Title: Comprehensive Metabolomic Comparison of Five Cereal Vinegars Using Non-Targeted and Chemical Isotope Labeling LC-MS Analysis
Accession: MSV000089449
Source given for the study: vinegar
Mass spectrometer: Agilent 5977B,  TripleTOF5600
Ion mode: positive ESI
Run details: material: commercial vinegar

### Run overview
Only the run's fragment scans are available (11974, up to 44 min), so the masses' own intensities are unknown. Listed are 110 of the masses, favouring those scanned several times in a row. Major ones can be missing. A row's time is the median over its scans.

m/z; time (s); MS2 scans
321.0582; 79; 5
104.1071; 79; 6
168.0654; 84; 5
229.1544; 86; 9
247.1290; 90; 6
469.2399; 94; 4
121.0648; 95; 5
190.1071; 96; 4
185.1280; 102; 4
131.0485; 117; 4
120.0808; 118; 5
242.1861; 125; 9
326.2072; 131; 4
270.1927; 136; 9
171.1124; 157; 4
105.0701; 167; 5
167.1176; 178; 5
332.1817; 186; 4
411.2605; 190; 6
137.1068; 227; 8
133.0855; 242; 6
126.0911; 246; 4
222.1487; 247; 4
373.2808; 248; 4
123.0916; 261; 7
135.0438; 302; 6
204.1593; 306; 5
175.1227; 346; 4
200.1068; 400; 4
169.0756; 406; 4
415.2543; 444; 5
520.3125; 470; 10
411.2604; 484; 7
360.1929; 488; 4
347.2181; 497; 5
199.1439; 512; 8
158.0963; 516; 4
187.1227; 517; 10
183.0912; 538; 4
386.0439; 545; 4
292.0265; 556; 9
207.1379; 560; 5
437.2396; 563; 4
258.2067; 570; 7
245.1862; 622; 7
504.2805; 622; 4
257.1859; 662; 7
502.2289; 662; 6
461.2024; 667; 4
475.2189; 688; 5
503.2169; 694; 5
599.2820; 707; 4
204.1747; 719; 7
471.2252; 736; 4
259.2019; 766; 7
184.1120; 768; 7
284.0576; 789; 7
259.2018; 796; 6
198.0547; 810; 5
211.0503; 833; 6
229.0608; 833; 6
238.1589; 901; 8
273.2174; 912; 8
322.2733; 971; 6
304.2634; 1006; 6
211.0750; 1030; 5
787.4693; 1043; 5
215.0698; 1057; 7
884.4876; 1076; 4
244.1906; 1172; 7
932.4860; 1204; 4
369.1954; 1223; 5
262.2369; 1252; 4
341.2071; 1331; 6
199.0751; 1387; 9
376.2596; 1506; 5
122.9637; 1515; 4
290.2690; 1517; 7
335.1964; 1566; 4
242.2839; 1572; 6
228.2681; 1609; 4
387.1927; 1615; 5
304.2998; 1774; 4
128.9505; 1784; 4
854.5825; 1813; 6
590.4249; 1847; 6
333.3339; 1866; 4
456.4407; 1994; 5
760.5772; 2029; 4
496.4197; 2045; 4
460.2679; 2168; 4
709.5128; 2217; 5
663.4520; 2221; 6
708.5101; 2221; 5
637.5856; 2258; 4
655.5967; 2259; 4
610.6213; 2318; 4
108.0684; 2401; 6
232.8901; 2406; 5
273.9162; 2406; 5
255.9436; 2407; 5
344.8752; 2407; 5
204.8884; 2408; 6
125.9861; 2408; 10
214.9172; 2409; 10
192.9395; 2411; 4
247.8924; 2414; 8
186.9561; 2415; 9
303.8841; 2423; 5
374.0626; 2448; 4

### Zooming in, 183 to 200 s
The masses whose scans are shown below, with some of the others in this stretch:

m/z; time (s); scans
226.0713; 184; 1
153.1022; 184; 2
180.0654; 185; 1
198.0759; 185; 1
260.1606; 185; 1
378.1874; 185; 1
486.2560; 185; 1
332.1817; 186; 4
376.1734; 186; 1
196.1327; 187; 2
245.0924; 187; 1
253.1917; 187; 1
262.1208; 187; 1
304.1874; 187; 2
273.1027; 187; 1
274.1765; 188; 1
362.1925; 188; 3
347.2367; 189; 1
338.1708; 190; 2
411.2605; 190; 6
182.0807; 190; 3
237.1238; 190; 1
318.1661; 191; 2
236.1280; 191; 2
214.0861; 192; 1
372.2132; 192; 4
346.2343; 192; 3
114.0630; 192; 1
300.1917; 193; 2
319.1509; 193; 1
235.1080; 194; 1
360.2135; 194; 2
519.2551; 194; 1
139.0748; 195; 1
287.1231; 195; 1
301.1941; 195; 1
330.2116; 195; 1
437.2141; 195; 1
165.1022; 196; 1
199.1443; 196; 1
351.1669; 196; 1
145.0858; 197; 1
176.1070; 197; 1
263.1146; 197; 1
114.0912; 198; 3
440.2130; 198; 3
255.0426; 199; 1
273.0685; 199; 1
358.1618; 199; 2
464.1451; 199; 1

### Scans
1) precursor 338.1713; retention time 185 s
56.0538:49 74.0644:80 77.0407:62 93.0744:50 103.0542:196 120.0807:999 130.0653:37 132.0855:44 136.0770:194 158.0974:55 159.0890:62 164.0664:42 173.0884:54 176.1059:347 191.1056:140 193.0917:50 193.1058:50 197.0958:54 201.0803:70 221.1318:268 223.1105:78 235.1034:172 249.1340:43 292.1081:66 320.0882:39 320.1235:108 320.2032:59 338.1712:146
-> Tentative composition C16H24N3O5+. This ion alone may not settle the call. (p = 0.72).
Annotated peaks:
  338.1712: precursor
  197.0958: C14H13O+
  164.0664: C4H10N3O4+
  158.0974: C11H12N+
  136.0770: C8H10NO+
  120.0807: C8H10N+
  103.0542: C8H7+

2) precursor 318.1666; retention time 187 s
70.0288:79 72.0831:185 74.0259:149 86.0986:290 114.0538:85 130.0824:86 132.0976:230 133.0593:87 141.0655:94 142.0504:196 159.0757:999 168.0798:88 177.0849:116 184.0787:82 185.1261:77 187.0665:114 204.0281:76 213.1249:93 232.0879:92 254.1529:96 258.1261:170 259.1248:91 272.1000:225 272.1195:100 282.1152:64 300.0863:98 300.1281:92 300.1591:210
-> Tentative composition C13H24N3O6+. This scan alone may not settle the call.

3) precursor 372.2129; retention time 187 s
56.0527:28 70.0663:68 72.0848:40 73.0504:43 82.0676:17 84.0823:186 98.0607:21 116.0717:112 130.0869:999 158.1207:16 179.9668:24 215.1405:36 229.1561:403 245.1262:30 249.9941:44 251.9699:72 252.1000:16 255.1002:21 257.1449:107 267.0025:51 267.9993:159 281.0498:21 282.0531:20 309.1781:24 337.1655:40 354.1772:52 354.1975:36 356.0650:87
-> Ion C17H30N3O6+, likely [M+H]+ of C17H29N3O6; structure open. (p = 0.94). Likely class: Carboxylic acids and derivatives.
Annotated peaks:
  229.1561: C11H21N2O3+
  130.0869: C6H12NO2+
  116.0717: C5H10NO2+
  70.0663: C4H8N+

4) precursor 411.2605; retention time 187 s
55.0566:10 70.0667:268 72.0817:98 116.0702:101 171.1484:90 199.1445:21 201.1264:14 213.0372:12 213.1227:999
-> [M+H]+ of C20H34N4O5; probably CC(C)C(N)C(=O)NC(C(=O)N1CCCC1C(=O)N1CCCC1C(=O)O)C(C)C or a near isomer. (p = 0.76). Likely class: Polypeptides.
Annotated peaks:
  213.1227: C10H17N2O3+
  171.1484: C9H19N2O+
  116.0702: C5H10NO2+
  72.0817: C4H10N+

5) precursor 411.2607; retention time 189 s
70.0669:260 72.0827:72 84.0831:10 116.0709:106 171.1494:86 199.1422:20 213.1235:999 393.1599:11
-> [M+H]+ of C20H34N4O5; probably CC(C)C(N)C(=O)NC(C(=O)N1CCCC1C(=O)N1CCCC1C(=O)O)C(C)C or a near isomer. (p = 0.76).
Annotated peaks:
  213.1235: C10H17N2O3+
  171.1494: C9H19N2O+
  116.0709: C5H10NO2+

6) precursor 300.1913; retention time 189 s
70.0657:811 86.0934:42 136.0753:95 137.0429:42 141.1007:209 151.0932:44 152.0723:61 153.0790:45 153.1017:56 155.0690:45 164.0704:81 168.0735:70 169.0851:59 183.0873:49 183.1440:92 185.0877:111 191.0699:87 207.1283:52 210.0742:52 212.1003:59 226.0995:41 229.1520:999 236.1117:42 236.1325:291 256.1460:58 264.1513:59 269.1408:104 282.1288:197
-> Ion C14H26N3O4+, likely [M+H]+ of C14H25N3O4; structure open. Some main peaks are unassigned, so the spectrum may be mixed.

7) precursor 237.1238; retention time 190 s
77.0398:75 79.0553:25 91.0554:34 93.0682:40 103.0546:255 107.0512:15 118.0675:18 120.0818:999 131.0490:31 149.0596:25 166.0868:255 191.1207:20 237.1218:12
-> Ion C12H17N2O3+, likely [M+H]+ of C12H16N2O3; structure open. (p = 0.96). Likely class: Carboxylic acids and derivatives.
Annotated peaks:
  237.1218: precursor
  166.0868: C9H12NO2+
  120.0818: C8H10N+
  103.0546: C8H7+
  77.0398: C6H5+
Structure candidates for C12H16N2O3 [M+H]+, most likely first:
  2-(ethylcarbamoylamino)-3-phenylpropanoic acid, CCNC(=O)NC(Cc1ccccc1)C(=O)O 14%
  Ala-phe, CC(N)C(=O)NC(Cc1ccccc1)C(=O)O 11%
  beta-Ala-Phe, NCCC(=O)NC(Cc1ccccc1)C(=O)O 5%
  none of these 70%

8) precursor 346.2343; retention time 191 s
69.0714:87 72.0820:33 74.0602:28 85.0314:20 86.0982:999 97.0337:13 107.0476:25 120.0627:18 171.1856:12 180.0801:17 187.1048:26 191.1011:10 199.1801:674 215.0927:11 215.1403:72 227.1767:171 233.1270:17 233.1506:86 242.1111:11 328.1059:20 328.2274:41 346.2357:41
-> The ion is C16H32N3O5+. Some main peaks are unassigned, so the spectrum may be mixed.

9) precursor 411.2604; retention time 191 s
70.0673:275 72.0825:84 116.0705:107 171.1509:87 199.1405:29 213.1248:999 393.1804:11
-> Tentative composition C20H35N4O5+. The call may need more than this one scan. (p = 0.73).
Annotated peaks:
  213.1248: C10H17N2O3+
  116.0705: C5H10NO2+
Structure candidates for C20H34N4O5 [M+H]+, most likely first:
  CC(C)C(N)C(=O)NC(C(=O)N1CCCC1C(=O)N1CCCC1C(=O)O)C(C)C 39%
  none of these 61%

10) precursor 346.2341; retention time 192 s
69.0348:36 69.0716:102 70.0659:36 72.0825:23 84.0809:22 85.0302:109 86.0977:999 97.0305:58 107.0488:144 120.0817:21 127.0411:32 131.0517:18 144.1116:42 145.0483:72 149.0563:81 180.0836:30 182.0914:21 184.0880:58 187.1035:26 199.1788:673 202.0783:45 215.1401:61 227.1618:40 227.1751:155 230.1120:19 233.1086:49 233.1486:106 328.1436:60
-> Ion C16H32N3O5+, likely [M+H]+ of C16H31N3O5; structure open. (p = 0.94). Likely class: Polypeptides.
Annotated peaks:
  233.1486: C10H21N2O4+
  227.1751: C12H23N2O2+
  215.1401: C10H19N2O3+
  184.0880: C11H10N3+
  149.0563: C4H9N2O4+
  107.0488: C7H7O+
  86.0977: C5H12N+

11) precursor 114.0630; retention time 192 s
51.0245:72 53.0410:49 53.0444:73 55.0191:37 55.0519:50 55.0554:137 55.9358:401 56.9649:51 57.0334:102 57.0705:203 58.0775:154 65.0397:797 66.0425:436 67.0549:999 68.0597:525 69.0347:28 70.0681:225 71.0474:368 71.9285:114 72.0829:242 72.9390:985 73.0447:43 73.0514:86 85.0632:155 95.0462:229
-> No confident formula. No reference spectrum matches.

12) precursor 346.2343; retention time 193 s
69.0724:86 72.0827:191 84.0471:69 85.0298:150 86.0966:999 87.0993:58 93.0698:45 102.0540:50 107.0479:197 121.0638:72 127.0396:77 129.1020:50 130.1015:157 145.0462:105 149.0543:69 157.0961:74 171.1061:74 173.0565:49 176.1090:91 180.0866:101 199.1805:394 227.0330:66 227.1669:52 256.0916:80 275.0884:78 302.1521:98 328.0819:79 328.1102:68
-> Ion C16H32N3O5+, likely [M+H]+ of C16H31N3O5; structure open. This scan alone may not settle the call. (p = 0.93).
Annotated peaks:
  199.1805: C11H23N2O+
  180.0866: C6H14NO5+
  173.0565: C6H9N2O4+
  129.1020: C6H13N2O+
  127.0396: C6H7O3+
  107.0479: C5H5N3+•
  102.0540: C4H8NO2+
  93.0698: C7H9+
  86.0966: C5H12N+

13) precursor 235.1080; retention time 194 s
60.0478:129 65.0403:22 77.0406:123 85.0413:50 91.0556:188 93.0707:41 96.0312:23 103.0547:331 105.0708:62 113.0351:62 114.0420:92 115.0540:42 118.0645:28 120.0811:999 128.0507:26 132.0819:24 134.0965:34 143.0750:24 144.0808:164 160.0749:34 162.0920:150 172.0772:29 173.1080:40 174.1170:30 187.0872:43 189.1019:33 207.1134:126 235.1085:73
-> Ion C12H15N2O3+, likely [M+H]+ of C12H14N2O3; structure open. (p = 0.93). Likely class: Carboxylic acids and derivatives.
Annotated peaks:
  235.1085: precursor
  207.1134: C11H15N2O2+
  187.0872: C11H11N2O+
  173.1080: C11H13N2+
  162.0920: C10H12NO+
  144.0808: C10H10N+
  120.0811: C8H10N+
  115.0540: C9H7+
  113.0351: C4H5N2O2+
  105.0708: C8H9+
  103.0547: C8H7+
  93.0707: C7H9+
Structure candidates for C12H14N2O3 [M+H]+, most likely first:
  CYCLO(-PHE-SER), O=C1NC(Cc2ccccc2)C(=O)NC1CO 38%
  none of these 62%

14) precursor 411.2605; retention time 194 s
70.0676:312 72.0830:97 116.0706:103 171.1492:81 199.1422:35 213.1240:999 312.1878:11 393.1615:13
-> [M+H]+ of C20H34N4O5; probably CC(C)C(N)C(=O)NC(C(=O)N1CCCC1C(=O)N1CCCC1C(=O)O)C(C)C or a near isomer. (p = 0.76).
Annotated peaks:
  213.1240: C10H17N2O3+
  171.1492: C9H19N2O+
  116.0706: C5H10NO2+

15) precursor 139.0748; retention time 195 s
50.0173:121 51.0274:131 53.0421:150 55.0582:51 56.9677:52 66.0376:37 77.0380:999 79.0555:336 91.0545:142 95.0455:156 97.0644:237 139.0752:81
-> Ion C8H11O2+, likely [M+H]+ of C8H10O2; structure open. (p = 0.96).
Annotated peaks:
  139.0752: precursor
  97.0644: C6H9O+
  91.0545: C7H7+
  77.0380: C6H5+
Structure candidates for C8H10O2 [M+H]+, most likely first:
  3-Acetyl-2,5-dimethylfuran, CC(=O)c1cc(C)oc1C 24%
  2-acetyl-3-methylcyclopent-2-en-1-one, CC(=O)C1=C(C)CCC1=O 7%
  2-Acetyl-3,5-dimethylfuran, CC(=O)c1oc(C)cc1C 5%
  1-(5-methylfuran-2-yl)propan-2-one, CC(=O)Cc1ccc(C)o1 3%
  none of these 61%

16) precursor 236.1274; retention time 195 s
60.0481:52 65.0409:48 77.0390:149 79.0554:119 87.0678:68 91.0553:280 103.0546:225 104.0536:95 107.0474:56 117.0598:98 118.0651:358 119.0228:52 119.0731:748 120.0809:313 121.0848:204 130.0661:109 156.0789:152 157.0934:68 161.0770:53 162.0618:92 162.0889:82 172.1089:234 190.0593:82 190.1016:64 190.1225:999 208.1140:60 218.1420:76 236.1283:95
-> Ion C13H18NO3+, likely [M+H]+ of C13H17NO3; structure open. (p = 0.96). Likely class: Carboxylic acids and derivatives.
Annotated peaks:
  236.1283: precursor
  190.1225: C12H16NO+
  130.0661: C9H8N+
  120.0809: C8H10N+
  119.0731: C8H9N+•
  118.0651: C8H8N+
  103.0546: C8H7+
  91.0553: C7H7+
  79.0554: C6H7+
  77.0390: C6H5+

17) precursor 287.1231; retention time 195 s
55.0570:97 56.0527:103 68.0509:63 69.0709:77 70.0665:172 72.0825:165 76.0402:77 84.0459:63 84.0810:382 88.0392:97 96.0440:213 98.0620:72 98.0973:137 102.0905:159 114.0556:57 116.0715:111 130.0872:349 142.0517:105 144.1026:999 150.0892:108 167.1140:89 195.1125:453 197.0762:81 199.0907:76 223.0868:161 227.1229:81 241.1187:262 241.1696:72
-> The ion is C12H19N2O6+. (p = 0.96). Likely class: Carboxylic acids and derivatives.
Annotated peaks:
  241.1187: C11H17N2O4+
  197.0762: C5H13N2O6+
  195.1125: C10H15N2O2+
  144.1026: C7H14NO2+
  142.0517: C9H6N2+•
  130.0872: C6H12NO2+
  116.0715: C5H10NO2+
  114.0556: C5H8NO2+
  102.0905: C5H12NO+
  98.0973: C6H12N+
  96.0440: C5H6NO+
  88.0392: C3H6NO2+
  84.0810: C5H10N+
  76.0402: C2H6NO2+
  69.0709: C5H9+

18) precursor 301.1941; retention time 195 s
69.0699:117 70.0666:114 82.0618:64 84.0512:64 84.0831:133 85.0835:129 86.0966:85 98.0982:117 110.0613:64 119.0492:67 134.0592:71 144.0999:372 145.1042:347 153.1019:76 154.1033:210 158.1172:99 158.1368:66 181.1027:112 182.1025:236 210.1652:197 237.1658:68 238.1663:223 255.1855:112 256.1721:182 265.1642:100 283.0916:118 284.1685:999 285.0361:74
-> Tentative composition C14H26N3O4+. The selected precursor is its M+1 isotope peak.

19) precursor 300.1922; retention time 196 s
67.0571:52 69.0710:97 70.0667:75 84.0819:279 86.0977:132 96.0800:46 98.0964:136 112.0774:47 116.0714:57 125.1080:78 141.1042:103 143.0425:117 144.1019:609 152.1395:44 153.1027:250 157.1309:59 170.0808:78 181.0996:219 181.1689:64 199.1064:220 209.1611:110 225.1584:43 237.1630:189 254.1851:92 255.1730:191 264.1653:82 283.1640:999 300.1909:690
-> Ion C14H26N3O4+, likely [M+H]+ of C14H25N3O4; structure open. (p = 0.85).
Annotated peaks:
  300.1909: precursor
  283.1640: C14H23N2O4+
  254.1851: C13H24N3O2+
  170.0808: C8H12NO3+
  153.1027: C8H13N2O+
  144.1019: C7H14NO2+
  125.1080: C7H13N2+
  116.0714: C5H10NO2+
  98.0964: C6H12N+
  96.0800: C6H10N+
  86.0977: C5H12N+
  84.0819: C5H10N+
  69.0710: C5H9+

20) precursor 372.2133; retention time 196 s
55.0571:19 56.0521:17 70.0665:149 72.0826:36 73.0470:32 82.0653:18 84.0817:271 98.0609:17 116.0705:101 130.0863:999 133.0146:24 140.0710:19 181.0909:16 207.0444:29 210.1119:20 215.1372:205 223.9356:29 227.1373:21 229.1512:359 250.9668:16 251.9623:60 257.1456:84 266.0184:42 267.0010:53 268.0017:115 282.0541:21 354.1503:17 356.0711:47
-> By mass alone: 116.0705 C5H10NO2+, 84.0817 C5H10N+. Possible markers: 84.0817 (lysine or pipecolate immonium). No confident formula. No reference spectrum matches.

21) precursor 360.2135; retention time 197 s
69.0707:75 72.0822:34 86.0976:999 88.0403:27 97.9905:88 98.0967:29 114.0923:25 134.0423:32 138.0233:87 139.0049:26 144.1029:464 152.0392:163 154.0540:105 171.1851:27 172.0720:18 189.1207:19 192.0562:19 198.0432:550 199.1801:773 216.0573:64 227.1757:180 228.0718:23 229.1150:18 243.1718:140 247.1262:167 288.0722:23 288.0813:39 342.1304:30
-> Ion C16H30N3O6+, likely [M+H]+ of C16H29N3O6; structure open. (p = 0.95).
Annotated peaks:
  243.1718: C12H23N2O3+
  227.1757: C12H23N2O2+
  199.1801: C11H23N2O+
  144.1029: C7H14NO2+
  86.0976: C5H12N+
  69.0707: C5H9+

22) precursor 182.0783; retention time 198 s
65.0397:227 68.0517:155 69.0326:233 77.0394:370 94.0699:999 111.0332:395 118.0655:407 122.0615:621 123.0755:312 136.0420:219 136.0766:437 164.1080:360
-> No confident formula. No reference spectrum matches.

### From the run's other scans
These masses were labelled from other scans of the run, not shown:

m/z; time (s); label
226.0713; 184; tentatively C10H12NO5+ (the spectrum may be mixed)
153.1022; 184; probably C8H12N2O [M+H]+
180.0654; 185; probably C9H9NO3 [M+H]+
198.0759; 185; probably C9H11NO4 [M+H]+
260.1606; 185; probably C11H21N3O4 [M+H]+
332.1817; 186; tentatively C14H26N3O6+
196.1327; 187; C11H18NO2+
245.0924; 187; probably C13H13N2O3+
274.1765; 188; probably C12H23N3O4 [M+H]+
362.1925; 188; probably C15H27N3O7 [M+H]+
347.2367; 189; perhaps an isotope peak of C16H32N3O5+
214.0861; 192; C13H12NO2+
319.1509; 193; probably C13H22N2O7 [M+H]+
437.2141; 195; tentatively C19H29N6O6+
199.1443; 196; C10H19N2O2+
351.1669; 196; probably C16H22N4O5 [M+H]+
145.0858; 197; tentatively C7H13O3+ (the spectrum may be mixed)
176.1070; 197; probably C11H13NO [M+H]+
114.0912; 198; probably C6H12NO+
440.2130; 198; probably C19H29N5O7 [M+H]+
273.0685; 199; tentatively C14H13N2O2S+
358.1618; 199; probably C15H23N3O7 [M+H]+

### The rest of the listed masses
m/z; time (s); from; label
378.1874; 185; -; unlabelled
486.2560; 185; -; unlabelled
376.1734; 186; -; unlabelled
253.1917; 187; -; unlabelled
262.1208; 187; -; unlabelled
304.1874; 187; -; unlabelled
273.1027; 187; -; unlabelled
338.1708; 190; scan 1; tentatively C16H24N3O5+
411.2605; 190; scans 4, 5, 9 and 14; likely CC(C)C(N)C(=O)NC(C(=O)N1CCCC1C(=O)N1CCCC1C(=O)O)C(C)C or an isomer, C20H34N4O5 [M+H]+
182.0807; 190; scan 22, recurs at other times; unlabelled (perhaps background, or a peak's tail)
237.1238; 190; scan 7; probably C12H16N2O3 [M+H]+
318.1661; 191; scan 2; tentatively C13H24N3O6+
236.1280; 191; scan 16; probably C13H17NO3 [M+H]+
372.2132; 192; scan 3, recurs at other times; probably C17H29N3O6 [M+H]+ (perhaps background, or a peak's tail)
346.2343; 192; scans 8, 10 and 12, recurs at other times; probably C16H31N3O5 [M+H]+ (perhaps background, or a peak's tail)
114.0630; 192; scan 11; unlabelled
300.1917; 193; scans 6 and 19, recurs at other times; probably C14H25N3O4 [M+H]+ (the spectrum may be mixed) (perhaps background, or a peak's tail)
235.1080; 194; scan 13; probably C12H14N2O3 [M+H]+
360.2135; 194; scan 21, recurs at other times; probably C16H29N3O6 [M+H]+ (perhaps background, or a peak's tail)
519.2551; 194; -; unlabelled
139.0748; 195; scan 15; probably C8H10O2 [M+H]+
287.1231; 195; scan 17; C12H19N2O6+
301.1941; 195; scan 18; perhaps an isotope peak of C14H26N3O4+
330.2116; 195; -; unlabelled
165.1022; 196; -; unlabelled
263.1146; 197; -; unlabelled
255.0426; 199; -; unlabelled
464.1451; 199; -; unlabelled